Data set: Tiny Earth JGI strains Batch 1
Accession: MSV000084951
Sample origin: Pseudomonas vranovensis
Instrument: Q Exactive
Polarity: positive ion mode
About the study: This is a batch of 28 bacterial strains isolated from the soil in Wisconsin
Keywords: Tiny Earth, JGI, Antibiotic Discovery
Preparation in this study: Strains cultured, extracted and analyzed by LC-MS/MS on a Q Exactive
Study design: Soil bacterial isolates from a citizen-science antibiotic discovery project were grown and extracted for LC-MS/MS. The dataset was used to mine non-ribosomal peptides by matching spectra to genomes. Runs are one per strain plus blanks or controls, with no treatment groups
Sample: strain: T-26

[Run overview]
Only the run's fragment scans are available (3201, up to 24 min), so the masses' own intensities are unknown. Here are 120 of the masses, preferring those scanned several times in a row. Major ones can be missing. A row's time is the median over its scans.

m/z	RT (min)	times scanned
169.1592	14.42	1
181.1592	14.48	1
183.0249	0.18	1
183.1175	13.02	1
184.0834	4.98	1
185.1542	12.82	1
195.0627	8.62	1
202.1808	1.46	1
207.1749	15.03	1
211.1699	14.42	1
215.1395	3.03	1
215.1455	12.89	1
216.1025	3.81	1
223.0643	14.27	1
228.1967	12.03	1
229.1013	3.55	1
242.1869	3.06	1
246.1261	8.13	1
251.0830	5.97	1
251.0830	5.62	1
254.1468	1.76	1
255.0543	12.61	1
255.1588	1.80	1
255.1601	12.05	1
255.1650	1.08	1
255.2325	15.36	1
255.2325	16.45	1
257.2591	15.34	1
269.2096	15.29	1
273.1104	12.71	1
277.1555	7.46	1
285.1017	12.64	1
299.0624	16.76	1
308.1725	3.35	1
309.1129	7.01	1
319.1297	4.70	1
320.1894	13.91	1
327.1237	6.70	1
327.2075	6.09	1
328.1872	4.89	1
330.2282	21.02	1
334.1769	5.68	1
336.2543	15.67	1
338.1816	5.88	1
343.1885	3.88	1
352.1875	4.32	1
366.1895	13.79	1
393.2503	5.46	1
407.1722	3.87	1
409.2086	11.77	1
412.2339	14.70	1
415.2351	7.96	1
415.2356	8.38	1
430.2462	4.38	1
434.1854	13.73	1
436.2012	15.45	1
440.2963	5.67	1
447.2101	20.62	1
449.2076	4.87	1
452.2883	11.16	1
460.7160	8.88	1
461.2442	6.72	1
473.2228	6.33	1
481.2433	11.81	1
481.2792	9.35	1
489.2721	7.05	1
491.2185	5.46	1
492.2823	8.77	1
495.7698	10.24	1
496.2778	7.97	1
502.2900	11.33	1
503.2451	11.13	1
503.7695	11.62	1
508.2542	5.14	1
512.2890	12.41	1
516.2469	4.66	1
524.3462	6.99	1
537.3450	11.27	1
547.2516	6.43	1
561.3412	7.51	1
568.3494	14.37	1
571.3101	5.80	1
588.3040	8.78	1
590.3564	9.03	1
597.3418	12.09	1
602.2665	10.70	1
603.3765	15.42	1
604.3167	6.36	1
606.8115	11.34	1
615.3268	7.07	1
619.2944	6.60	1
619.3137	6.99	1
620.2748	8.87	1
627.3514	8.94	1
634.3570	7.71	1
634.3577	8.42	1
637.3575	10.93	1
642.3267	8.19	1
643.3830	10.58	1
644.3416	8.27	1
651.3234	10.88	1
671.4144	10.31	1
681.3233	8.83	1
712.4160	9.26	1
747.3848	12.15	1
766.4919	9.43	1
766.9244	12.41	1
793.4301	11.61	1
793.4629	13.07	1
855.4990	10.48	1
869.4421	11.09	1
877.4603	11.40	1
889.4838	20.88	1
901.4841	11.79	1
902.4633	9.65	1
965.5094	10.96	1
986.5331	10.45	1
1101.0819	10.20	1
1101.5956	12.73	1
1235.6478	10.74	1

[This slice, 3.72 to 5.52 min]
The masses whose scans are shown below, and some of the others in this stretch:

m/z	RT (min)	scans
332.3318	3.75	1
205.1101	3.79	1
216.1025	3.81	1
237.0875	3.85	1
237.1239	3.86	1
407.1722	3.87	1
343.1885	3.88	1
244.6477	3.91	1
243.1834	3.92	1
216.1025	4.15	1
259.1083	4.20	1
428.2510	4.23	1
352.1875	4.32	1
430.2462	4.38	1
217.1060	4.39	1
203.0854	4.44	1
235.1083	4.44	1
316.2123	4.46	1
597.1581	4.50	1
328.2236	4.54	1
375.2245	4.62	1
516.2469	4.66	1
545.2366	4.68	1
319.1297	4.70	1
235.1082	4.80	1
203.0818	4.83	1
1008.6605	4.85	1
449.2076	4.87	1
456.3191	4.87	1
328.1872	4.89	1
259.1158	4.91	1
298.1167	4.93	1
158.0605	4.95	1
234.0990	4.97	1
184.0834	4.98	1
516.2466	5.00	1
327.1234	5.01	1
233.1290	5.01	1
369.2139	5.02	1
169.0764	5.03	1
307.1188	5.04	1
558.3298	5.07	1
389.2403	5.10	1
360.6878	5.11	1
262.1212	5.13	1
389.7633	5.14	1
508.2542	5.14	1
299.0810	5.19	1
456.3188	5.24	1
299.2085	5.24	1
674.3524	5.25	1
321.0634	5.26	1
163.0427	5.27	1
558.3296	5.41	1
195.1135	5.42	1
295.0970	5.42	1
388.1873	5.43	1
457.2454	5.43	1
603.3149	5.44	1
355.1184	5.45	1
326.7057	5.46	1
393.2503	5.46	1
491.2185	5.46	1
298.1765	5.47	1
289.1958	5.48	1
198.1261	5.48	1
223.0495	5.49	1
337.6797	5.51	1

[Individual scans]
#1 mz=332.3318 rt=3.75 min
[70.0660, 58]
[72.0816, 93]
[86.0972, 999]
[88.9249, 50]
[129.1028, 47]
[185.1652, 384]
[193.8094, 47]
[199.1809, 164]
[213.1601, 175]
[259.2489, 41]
Ion formula C23H42N+; adduct and structure open. Confidence 0.96. Likely class: Benzene and substituted derivatives. This scan alone may not settle the call.
Peak assignments:
  m/z 86.0972 C5H12N+
  m/z 72.0816 C4H10N+
  m/z 70.0660 C4H8N+

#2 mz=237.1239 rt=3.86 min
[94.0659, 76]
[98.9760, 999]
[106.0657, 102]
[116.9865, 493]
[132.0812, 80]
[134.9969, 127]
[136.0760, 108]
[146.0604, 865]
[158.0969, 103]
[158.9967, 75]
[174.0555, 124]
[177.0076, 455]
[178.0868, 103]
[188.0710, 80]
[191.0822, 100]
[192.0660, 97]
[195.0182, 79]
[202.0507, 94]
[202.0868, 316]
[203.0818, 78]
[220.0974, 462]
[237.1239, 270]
Ion formula C12H17N2O3+; adduct and structure open. Confidence 0.99.
Peak assignments:
  m/z 237.1239 C12H17N2O3+ (precursor)
  m/z 220.0974 C12H14NO3+ (NH3 lost)
  m/z 203.0818 C11H11N2O2+
  m/z 202.0868 C12H12NO2+ (H2O + NH3 lost)
  m/z 192.0660 C10H10NO3+ (C2H7N lost)
  m/z 191.0822 C10H11N2O2+ (C2H6O lost)
  m/z 188.0710 C11H10NO2+
  m/z 178.0868 C10H12NO2+ (C2H5NO lost)
  m/z 174.0555 C10H8NO2+
  m/z 158.0969 C11H12N+ (CH5NO3 lost)
  m/z 146.0604 C9H8NO+ (C3H9NO2 lost)
  m/z 136.0760 C8H10NO+
  m/z 132.0812 C9H10N+
  m/z 106.0657 C7H8N+
  m/z 94.0659 C6H8N+

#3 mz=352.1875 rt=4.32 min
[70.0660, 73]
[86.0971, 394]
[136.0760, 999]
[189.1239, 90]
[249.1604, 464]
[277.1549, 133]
[M+H]+ of C17H25N3O5; a weak lead is Tyr-Leu-Gly, CC(C)CC(NC(=O)C(N)Cc1ccc(O)cc1)C(=O)NCC(=O)O or something close to it. Confidence 0.53.
Peak assignments:
  m/z 277.1549 C15H21N2O3+ (C2H5NO2 lost)
  m/z 249.1604 C14H21N2O2+
  m/z 189.1239 C8H17N2O3+
  m/z 136.0760 C8H10NO+
  m/z 86.0971 C5H12N+
  m/z 70.0660 C4H8N+
Structure candidates for C17H25N3O5 [M+H]+, most likely first:
  Tyr-Leu-Gly, CC(C)CC(NC(=O)C(N)Cc1ccc(O)cc1)C(=O)NCC(=O)O 40%
  Tyr-Ile-Gly, CCC(C)C(NC(=O)C(N)Cc1ccc(O)cc1)C(=O)NCC(=O)O 11%
  not listed 49%

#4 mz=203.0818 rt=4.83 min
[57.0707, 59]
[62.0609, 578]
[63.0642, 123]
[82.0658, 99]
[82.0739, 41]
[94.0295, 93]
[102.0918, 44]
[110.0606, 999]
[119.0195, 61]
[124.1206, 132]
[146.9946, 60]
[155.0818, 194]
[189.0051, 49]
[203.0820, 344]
Ion formula probably C11H11N2O2+. May be an in-source fragment.

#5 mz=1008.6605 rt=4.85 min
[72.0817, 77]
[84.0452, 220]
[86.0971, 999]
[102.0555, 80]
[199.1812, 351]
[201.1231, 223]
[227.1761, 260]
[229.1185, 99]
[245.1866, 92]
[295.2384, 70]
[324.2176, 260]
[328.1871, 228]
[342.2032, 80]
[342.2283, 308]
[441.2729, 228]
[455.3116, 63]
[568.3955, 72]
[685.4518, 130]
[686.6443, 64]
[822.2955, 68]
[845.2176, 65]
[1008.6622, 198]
Likely formula C51H89N7O13 ([M+H]+, ion C51H90N7O13+). Confidence 0.94.
Peak assignments:
  m/z 1008.6622 C51H90N7O13+ (precursor)
  m/z 441.2729 C21H37N4O6+
  m/z 342.2283 C18H32NO5+
  m/z 342.2032 C16H28N3O5+
  m/z 328.1871 C15H26N3O5+
  m/z 324.2176 C18H30NO4+
  m/z 295.2384 C17H31N2O2+
  m/z 245.1866 C12H25N2O3+
  m/z 229.1185 C10H17N2O4+
  m/z 227.1761 C12H23N2O2+
  m/z 199.1812 C11H23N2O+
  m/z 102.0555 C4H8NO2+
  m/z 86.0971 C5H12N+
  m/z 84.0452 C4H6NO+
  m/z 72.0817 C4H10N+

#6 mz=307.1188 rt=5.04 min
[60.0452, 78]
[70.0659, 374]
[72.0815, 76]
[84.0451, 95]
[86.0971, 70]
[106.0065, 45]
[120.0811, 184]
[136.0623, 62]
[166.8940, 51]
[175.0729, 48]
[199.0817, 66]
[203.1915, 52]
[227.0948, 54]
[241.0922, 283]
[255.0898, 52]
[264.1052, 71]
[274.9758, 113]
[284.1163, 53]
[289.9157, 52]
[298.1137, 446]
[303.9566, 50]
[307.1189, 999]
By mass alone: 136.0623 C5H6N5+, 120.0811 C8H10N+, 86.0971 C5H12N+, 84.0451 C4H6NO+, 72.0815 C4H10N+. Often a marker: 120.0811 (phenylalanine immonium), 86.0971 (leucine or isoleucine immonium), 84.0451 (glutamate or glutamine fragment); isomers are possible.

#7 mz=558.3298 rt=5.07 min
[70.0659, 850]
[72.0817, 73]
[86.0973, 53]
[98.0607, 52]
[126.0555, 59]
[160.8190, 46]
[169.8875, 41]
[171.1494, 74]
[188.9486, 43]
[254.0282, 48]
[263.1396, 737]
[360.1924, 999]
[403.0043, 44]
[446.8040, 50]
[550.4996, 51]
[M+H]+ of C29H43N5O6; a weak lead is CC(C)C(N)C(=O)NC(C(=O)N1CCCC1C(=O)N1CCCC1C(=O)NC(Cc1ccccc1)C(=O)O)C(C)C or something close to it. Confidence 0.53.
Peak assignments:
  m/z 360.1924 C19H26N3O4+
  m/z 263.1396 C14H19N2O3+
  m/z 171.1494 C9H19N2O+
  m/z 126.0555 C6H8NO2+
  m/z 98.0607 C5H8NO+
  m/z 86.0973 C5H12N+
  m/z 72.0817 C4H10N+
  m/z 70.0659 C4H8N+
Structure candidates for C29H43N5O6 [M+H]+, most likely first:
  CC(C)C(N)C(=O)NC(C(=O)N1CCCC1C(=O)N1CCCC1C(=O)NC(Cc1ccccc1)C(=O)O)C(C)C 45%
  not listed 55%

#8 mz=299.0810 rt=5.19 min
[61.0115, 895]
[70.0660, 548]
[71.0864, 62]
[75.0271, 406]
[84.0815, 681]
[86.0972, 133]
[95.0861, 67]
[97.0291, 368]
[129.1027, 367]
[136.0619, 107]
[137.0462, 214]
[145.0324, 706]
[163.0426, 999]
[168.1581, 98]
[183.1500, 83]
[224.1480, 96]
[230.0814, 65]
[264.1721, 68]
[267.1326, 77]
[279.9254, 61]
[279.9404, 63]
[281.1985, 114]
Likely 5'-Methylthioinosine, CSCC1OC(n2cnc3c(=O)[nH]cnc32)C(O)C1O or a close isomer (C11H14N4O4S, [M+H]+). Confidence 0.79.
Peak assignments:
  m/z 163.0426 C6H11O3S+
  m/z 145.0324 C6H9O2S+
  m/z 137.0462 C5H5N4O+
  m/z 97.0291 C5H5O2+
  m/z 95.0861 C7H11+
  m/z 86.0972 C5H12N+
  m/z 84.0815 C5H10N+
  m/z 75.0271 C3H7S+
  m/z 71.0864 C5H11+
  m/z 70.0660 C4H8N+
  m/z 61.0115 C2H5S+
Structure candidates for C11H14N4O4S [M+H]+, most likely first:
  5'-Methylthioinosine, CSCC1OC(n2cnc3c(=O)[nH]cnc32)C(O)C1O 42%
  not listed 58%

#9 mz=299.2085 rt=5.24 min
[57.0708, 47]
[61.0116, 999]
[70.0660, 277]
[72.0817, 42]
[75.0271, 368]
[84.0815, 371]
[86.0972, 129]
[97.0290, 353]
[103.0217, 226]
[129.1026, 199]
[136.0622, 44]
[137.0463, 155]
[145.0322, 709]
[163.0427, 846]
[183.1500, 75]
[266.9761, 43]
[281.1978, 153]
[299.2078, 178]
Ion formula C14H27N4O3+; adduct and structure open. This scan alone may not settle the call.

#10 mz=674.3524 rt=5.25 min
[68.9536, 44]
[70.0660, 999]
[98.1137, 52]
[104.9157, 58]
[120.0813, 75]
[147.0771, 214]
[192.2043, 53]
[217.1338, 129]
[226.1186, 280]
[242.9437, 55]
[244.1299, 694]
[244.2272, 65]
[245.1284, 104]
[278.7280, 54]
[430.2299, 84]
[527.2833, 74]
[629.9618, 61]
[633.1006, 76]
[M+H]+ of C32H47N7O9; a weak lead is CC(C)C(NC(=O)C(CO)NC(=O)C(CCC(N)=O)NC(=O)C1CCCN1C(=O)C1CCCN1C(=O)C(N)Cc1ccccc1)C(=O)O or something close to it. Confidence 0.52.
Peak assignments:
  m/z 527.2833 C23H39N6O8+
  m/z 430.2299 C18H32N5O7+
  m/z 244.2272 C14H30NO2+
  m/z 244.1299 C10H18N3O4+
  m/z 226.1186 C10H16N3O3+
  m/z 217.1338 C13H17N2O+
  m/z 147.0771 C5H11N2O3+
  m/z 120.0813 C8H10N+
  m/z 70.0660 C4H8N+
Structure candidates for C32H47N7O9 [M+H]+, most likely first:
  CC(C)C(NC(=O)C(CO)NC(=O)C(CCC(N)=O)NC(=O)C1CCCN1C(=O)C1CCCN1C(=O)C(N)Cc1ccccc1)C(=O)O 18%
  CC(N)C(=O)NC(C(=O)N1CCCC1C(=O)NC(Cc1ccc(O)cc1)C(=O)N1CCCC1C(=O)NC(CCC(N)=O)C(=O)O)C(C)C 5%
  CC(C)C(NC(=O)C1CCCN1C(=O)C(N)Cc1ccccc1)C(=O)NC(CO)C(=O)N1CCCC1C(=O)NC(CCC(N)=O)C(=O)O (in silico) 4%
  not listed 73%

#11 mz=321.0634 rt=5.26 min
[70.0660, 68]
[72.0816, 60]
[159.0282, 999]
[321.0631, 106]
Appears at about the same time as scan 8, and together they fit one molecule, C11H14N4O4S, as [M+H]+ there and [M+Na]+ here. [M+Na]+ of C11H14N4O4S; best candidate, uncertain: 5'-Methylthioinosine, CSCC1OC(n2cnc3c(=O)[nH]cnc32)C(O)C1O. Confidence 0.54.
Peak assignments:
  m/z 321.0631 C11H14N4NaO4S+ (precursor)
  m/z 159.0282 C5H4N4NaO+
  m/z 72.0816 C4H10N+
  m/z 70.0660 C4H8N+
Structure candidates for C11H14N4O4S [M+Na]+, most likely first:
  5'-Methylthioinosine, CSCC1OC(n2cnc3c(=O)[nH]cnc32)C(O)C1O 54%
  CC1(n2cnc3c(=O)[nH]cnc32)OC(CO)C(O)C1S 5%
  CSC1OC(Cn2cnc3c(=O)[nH]cnc32)C(O)C1O 4%
  not listed 37%

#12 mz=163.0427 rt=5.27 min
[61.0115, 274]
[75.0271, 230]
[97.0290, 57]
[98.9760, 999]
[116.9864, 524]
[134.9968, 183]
Ion formula probably C6H11O3S+. Much of the strong signal is not assigned to this ion.

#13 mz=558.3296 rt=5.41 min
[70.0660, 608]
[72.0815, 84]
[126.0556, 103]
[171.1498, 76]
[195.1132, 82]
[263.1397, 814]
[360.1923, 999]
[M+H]+ of C29H43N5O6; a weak lead is CC(C)C(N)C(=O)NC(C(=O)N1CCCC1C(=O)N1CCCC1C(=O)NC(Cc1ccccc1)C(=O)O)C(C)C or something close to it. Confidence 0.66. Likely class: Polypeptides.
Peak assignments:
  m/z 360.1923 C19H26N3O4+
  m/z 263.1397 C14H19N2O3+
  m/z 195.1132 C10H15N2O2+
  m/z 171.1498 C9H19N2O+
  m/z 126.0556 C6H8NO2+
  m/z 72.0815 C4H10N+
  m/z 70.0660 C4H8N+

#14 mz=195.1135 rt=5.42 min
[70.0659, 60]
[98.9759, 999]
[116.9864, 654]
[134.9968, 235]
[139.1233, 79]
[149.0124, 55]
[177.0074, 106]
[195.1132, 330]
Ion formula probably C10H15N2O2+. Much of the strong signal is not assigned to this ion.

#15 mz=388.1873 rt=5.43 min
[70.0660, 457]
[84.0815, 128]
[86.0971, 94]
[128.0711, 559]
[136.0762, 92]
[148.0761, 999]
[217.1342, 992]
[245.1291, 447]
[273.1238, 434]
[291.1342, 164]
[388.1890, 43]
Ion formula probably C20H26N3O5+. Confidence 0.79.
Peak assignments:
  m/z 388.1890 C20H26N3O5+ (precursor)
  m/z 291.1342 C15H19N2O4+ (C5H7NO lost)
  m/z 273.1238 C15H17N2O3+
  m/z 245.1291 C14H17N2O2+
  m/z 217.1342 C13H17N2O+
  m/z 148.0761 C9H10NO+
  m/z 136.0762 C8H10NO+
  m/z 128.0711 C6H10NO2+
  m/z 86.0971 C5H12N+
  m/z 84.0815 C5H10N+
  m/z 70.0660 C4H8N+

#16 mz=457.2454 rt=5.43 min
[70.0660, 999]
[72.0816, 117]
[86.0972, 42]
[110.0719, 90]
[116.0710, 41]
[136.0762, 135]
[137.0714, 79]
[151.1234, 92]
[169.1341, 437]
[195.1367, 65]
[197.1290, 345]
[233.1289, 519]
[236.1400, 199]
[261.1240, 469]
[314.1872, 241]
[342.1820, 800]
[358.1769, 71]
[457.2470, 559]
Likely formula C24H32N4O5 ([M+H]+, ion C24H33N4O5+). Confidence 0.77.
Peak assignments:
  m/z 457.2470 C24H33N4O5+ (precursor)
  m/z 358.1769 C19H24N3O4+ (C5H9NO lost)
  m/z 342.1820 C19H24N3O3+
  m/z 314.1872 C18H24N3O2+
  m/z 261.1240 C14H17N2O3+
  m/z 236.1400 C12H18N3O2+
  m/z 233.1289 C13H17N2O2+
  m/z 197.1290 C10H17N2O2+
  m/z 169.1341 C9H17N2O+
  m/z 151.1234 C9H15N2+
  m/z 137.0714 C7H9N2O+
  m/z 136.0762 C8H10NO+
  m/z 116.0710 C5H10NO2+
  m/z 110.0719 C5H8N3+
  m/z 86.0972 C5H12N+
  m/z 72.0816 C4H10N+
  m/z 70.0660 C4H8N+
Structure candidates for C24H32N4O5 [M+H]+, most likely first:
  Mabetailiamide, CC(C)C1NC(=O)C2CCCN2C(=O)C(Cc2ccc(O)cc2)NC(=O)C2CCCN2C1=O 20%
  not listed 80%

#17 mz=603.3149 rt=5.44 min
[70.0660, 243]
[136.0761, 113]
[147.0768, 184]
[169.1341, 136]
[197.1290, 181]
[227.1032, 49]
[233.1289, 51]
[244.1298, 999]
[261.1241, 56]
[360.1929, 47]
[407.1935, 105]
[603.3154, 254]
[M+H]+ of C29H42N6O8; a weak lead is CC(C)C(N)C(=O)N1CCCC1C(=O)NC(Cc1ccc(O)cc1)C(=O)N1CCCC1C(=O)NC(CCC(N)=O)C(=O)O or something close to it. Confidence 0.55. Likely class: Polypeptides.
Peak assignments:
  m/z 603.3154 C29H43N6O8+ (precursor)
  m/z 407.1935 C19H27N4O6+
  m/z 360.1929 C19H26N3O4+
  m/z 261.1241 C14H17N2O3+
  m/z 244.1298 C10H18N3O4+
  m/z 233.1289 C13H17N2O2+
  m/z 227.1032 C10H15N2O4+
  m/z 197.1290 C10H17N2O2+
  m/z 169.1341 C9H17N2O+
  m/z 147.0768 C5H11N2O3+
  m/z 136.0761 C8H10NO+
  m/z 70.0660 C4H8N+

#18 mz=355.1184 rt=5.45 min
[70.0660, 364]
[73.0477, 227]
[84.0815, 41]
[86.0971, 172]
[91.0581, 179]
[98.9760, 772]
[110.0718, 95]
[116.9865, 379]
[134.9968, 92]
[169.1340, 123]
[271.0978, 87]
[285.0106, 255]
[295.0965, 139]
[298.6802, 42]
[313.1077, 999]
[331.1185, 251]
Losses from the precursor: C2H2O to 313.1077, C2H4O2 to 295.0965. By mass alone: 169.1340 C9H17N2O+, 110.0718 C5H8N3+, 86.0971 C5H12N+. Often a marker: 86.0971 (leucine or isoleucine immonium); isomers are possible.

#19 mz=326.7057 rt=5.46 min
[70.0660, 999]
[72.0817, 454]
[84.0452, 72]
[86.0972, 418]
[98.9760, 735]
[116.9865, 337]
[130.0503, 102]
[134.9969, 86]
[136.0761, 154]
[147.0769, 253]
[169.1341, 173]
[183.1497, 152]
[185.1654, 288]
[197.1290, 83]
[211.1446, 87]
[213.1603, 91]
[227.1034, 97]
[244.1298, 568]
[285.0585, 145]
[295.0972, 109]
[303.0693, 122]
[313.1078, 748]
By mass alone: 86.0972 C5H12N+, 84.0452 C4H6NO+. Often a marker: 86.0972 (leucine or isoleucine immonium); isomers are possible.

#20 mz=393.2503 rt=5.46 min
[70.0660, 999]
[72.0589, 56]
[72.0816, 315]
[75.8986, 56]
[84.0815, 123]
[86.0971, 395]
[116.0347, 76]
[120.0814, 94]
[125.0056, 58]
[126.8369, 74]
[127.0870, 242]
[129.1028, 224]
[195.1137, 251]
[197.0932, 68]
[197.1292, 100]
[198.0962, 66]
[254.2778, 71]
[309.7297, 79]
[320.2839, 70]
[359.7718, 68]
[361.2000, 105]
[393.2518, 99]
Ion formula probably C20H33N4O4+. This scan alone may not settle the call. Confidence 0.79.
Peak assignments:
  m/z 393.2518 C20H33N4O4+ (precursor)
  m/z 361.2000 C19H27N3O4+•
  m/z 197.1292 C10H17N2O2+
  m/z 197.0932 C9H13N2O3+
  m/z 195.1137 C10H15N2O2+
  m/z 129.1028 C6H13N2O+
  m/z 127.0870 C6H11N2O+
  m/z 120.0814 C8H10N+
  m/z 116.0347 C4H6NO3+
  m/z 86.0971 C5H12N+
  m/z 84.0815 C5H10N+
  m/z 72.0816 C4H10N+
  m/z 70.0660 C4H8N+

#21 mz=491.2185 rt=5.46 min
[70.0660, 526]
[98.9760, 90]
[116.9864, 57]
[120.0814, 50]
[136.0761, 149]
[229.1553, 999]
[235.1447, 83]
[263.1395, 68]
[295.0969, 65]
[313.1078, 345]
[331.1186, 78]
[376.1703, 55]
Ion formula probably C20H35N4O8S+. The call may need more than this one scan. Confidence 0.63.
Peak assignments:
  m/z 376.1703 C19H26N3O3S+
  m/z 263.1395 C14H19N2O3+
  m/z 235.1447 C13H19N2O2+
  m/z 229.1553 C11H21N2O3+
  m/z 136.0761 C8H10NO+
  m/z 120.0814 C8H10N+
  m/z 98.9760 H3O4S+
  m/z 70.0660 C4H8N+

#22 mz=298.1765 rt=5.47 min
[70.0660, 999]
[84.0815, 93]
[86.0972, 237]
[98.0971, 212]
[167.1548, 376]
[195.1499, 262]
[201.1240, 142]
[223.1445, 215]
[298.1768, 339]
Likely formula C14H23N3O4 ([M+H]+, ion C14H24N3O4+). Confidence 0.76.
Peak assignments:
  m/z 298.1768 C14H24N3O4+ (precursor)
  m/z 223.1445 C12H19N2O2+ (C2H5NO2 lost)
  m/z 201.1240 C9H17N2O3+ (C5H7NO lost)
  m/z 195.1499 C11H19N2O+
  m/z 167.1548 C10H19N2+
  m/z 98.0971 C6H12N+
  m/z 86.0972 C5H12N+
  m/z 84.0815 C5H10N+
  m/z 70.0660 C4H8N+

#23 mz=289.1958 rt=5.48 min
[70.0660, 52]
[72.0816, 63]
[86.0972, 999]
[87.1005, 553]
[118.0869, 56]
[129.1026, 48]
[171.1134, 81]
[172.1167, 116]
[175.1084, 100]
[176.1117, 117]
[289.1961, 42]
[M+H]+ of C13H25N3O4; a weak lead is Ile-Gly-Val, CCC(C)C(N)C(=O)NCC(=O)NC(C(=O)O)C(C)C or something close to it. The selected precursor is its M+1 isotope peak. Confidence 0.51.

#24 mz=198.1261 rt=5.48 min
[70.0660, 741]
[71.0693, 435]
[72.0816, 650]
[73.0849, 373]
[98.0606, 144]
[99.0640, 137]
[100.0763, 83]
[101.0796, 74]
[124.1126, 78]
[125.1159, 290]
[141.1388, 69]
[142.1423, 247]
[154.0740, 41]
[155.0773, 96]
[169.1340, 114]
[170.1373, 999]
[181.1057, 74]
By mass alone: 124.1126 C8H14N+, 100.0763 C5H10NO+, 98.0606 C5H8NO+.

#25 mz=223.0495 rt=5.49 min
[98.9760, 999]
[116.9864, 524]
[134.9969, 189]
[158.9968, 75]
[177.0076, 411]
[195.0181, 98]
Probably not a sample metabolite as such: calcium adduct ion, CaC6H15O6+. Confidence 0.97.

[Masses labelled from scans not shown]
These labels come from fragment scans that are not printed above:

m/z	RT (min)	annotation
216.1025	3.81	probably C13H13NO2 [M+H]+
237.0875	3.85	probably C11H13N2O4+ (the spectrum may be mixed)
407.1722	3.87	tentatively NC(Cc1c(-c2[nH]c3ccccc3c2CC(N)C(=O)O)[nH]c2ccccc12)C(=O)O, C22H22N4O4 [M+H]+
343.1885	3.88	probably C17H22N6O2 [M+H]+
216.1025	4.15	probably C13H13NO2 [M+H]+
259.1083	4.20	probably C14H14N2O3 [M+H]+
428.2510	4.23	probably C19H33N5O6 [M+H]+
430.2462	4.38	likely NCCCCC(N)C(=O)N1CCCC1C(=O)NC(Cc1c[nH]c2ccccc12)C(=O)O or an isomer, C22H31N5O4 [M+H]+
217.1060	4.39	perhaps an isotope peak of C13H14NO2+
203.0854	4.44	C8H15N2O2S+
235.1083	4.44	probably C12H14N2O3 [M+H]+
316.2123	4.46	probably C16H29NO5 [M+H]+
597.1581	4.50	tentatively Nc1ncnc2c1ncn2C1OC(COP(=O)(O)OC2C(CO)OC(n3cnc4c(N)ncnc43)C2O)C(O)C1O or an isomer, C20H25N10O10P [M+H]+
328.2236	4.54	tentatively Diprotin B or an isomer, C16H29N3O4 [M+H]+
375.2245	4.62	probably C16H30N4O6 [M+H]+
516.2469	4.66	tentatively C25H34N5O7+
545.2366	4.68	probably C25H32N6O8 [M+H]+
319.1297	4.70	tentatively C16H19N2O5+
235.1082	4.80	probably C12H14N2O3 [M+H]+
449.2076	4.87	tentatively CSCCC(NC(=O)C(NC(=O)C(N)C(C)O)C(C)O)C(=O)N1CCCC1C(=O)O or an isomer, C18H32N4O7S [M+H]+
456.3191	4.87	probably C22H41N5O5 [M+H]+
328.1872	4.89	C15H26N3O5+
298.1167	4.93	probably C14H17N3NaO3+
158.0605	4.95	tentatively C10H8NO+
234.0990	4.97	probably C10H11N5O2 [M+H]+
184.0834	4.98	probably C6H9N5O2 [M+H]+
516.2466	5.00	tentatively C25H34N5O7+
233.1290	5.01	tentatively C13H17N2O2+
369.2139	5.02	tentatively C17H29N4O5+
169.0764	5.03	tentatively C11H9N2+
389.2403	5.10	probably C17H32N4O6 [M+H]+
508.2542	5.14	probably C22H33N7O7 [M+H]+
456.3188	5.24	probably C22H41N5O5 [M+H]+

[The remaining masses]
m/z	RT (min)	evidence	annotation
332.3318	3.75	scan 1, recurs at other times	probably C23H42N+ (perhaps background, or a peak's tail)
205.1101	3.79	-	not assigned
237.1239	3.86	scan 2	C12H17N2O3+
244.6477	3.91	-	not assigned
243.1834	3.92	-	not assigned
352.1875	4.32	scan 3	tentatively Tyr-Leu-Gly or an isomer, C17H25N3O5 [M+H]+
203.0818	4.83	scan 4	tentatively C11H11N2O2+
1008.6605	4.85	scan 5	probably C51H89N7O13 [M+H]+
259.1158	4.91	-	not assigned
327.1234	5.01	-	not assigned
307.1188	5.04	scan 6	not assigned
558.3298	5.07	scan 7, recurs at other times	tentatively CC(C)C(N)C(=O)NC(C(=O)N1CCCC1C(=O)N1CCCC1C(=O)NC(Cc1ccccc1)C(=O)O)C(C)C or an isomer, C29H43N5O6 [M+H]+ (perhaps background, or a peak's tail)
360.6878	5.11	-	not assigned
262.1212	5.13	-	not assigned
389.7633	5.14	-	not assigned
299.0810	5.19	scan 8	likely 5'-Methylthioinosine or an isomer, C11H14N4O4S [M+H]+
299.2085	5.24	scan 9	probably C14H27N4O3+
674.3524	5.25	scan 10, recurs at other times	tentatively CC(C)C(NC(=O)C(CO)NC(=O)C(CCC(N)=O)NC(=O)C1CCCN1C(=O)C1CCCN1C(=O)C(N)Cc1ccccc1)C(=O)O or an isomer, C32H47N7O9 [M+H]+ (perhaps background, or a peak's tail)
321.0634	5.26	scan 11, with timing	probably [M+Na]+ of the molecule that gives 299.0810 (likely 5'-Methylthioinosine or an isomer)
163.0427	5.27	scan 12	tentatively C6H11O3S+ (the spectrum may be mixed)
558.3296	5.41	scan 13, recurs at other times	tentatively CC(C)C(N)C(=O)NC(C(=O)N1CCCC1C(=O)N1CCCC1C(=O)NC(Cc1ccccc1)C(=O)O)C(C)C or an isomer, C29H43N5O6 [M+H]+ (perhaps background, or a peak's tail)
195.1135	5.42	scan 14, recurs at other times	tentatively C10H15N2O2+ (the spectrum may be mixed) (perhaps background, or a peak's tail)
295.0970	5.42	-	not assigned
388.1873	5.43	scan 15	tentatively C20H26N3O5+
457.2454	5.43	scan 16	probably C24H32N4O5 [M+H]+
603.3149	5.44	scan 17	tentatively CC(C)C(N)C(=O)N1CCCC1C(=O)NC(Cc1ccc(O)cc1)C(=O)N1CCCC1C(=O)NC(CCC(N)=O)C(=O)O or an isomer, C29H42N6O8 [M+H]+
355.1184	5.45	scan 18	not assigned
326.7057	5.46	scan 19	not assigned
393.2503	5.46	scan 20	tentatively C20H33N4O4+
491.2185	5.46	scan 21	tentatively C20H35N4O8S+
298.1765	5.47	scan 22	probably C14H23N3O4 [M+H]+
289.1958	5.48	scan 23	perhaps an isotope peak of C13H26N3O4+
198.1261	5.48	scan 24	not assigned
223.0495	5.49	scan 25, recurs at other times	probably a calcium adduct ion (perhaps background, or a peak's tail)
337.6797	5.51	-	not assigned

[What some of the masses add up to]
- At 5.19 min, 2 masses probably come from one molecule, likely 5'-Methylthioinosine or an isomer (C11H14N4O4S): 299.0810 [M+H]+ and 321.0634 [M+Na]+.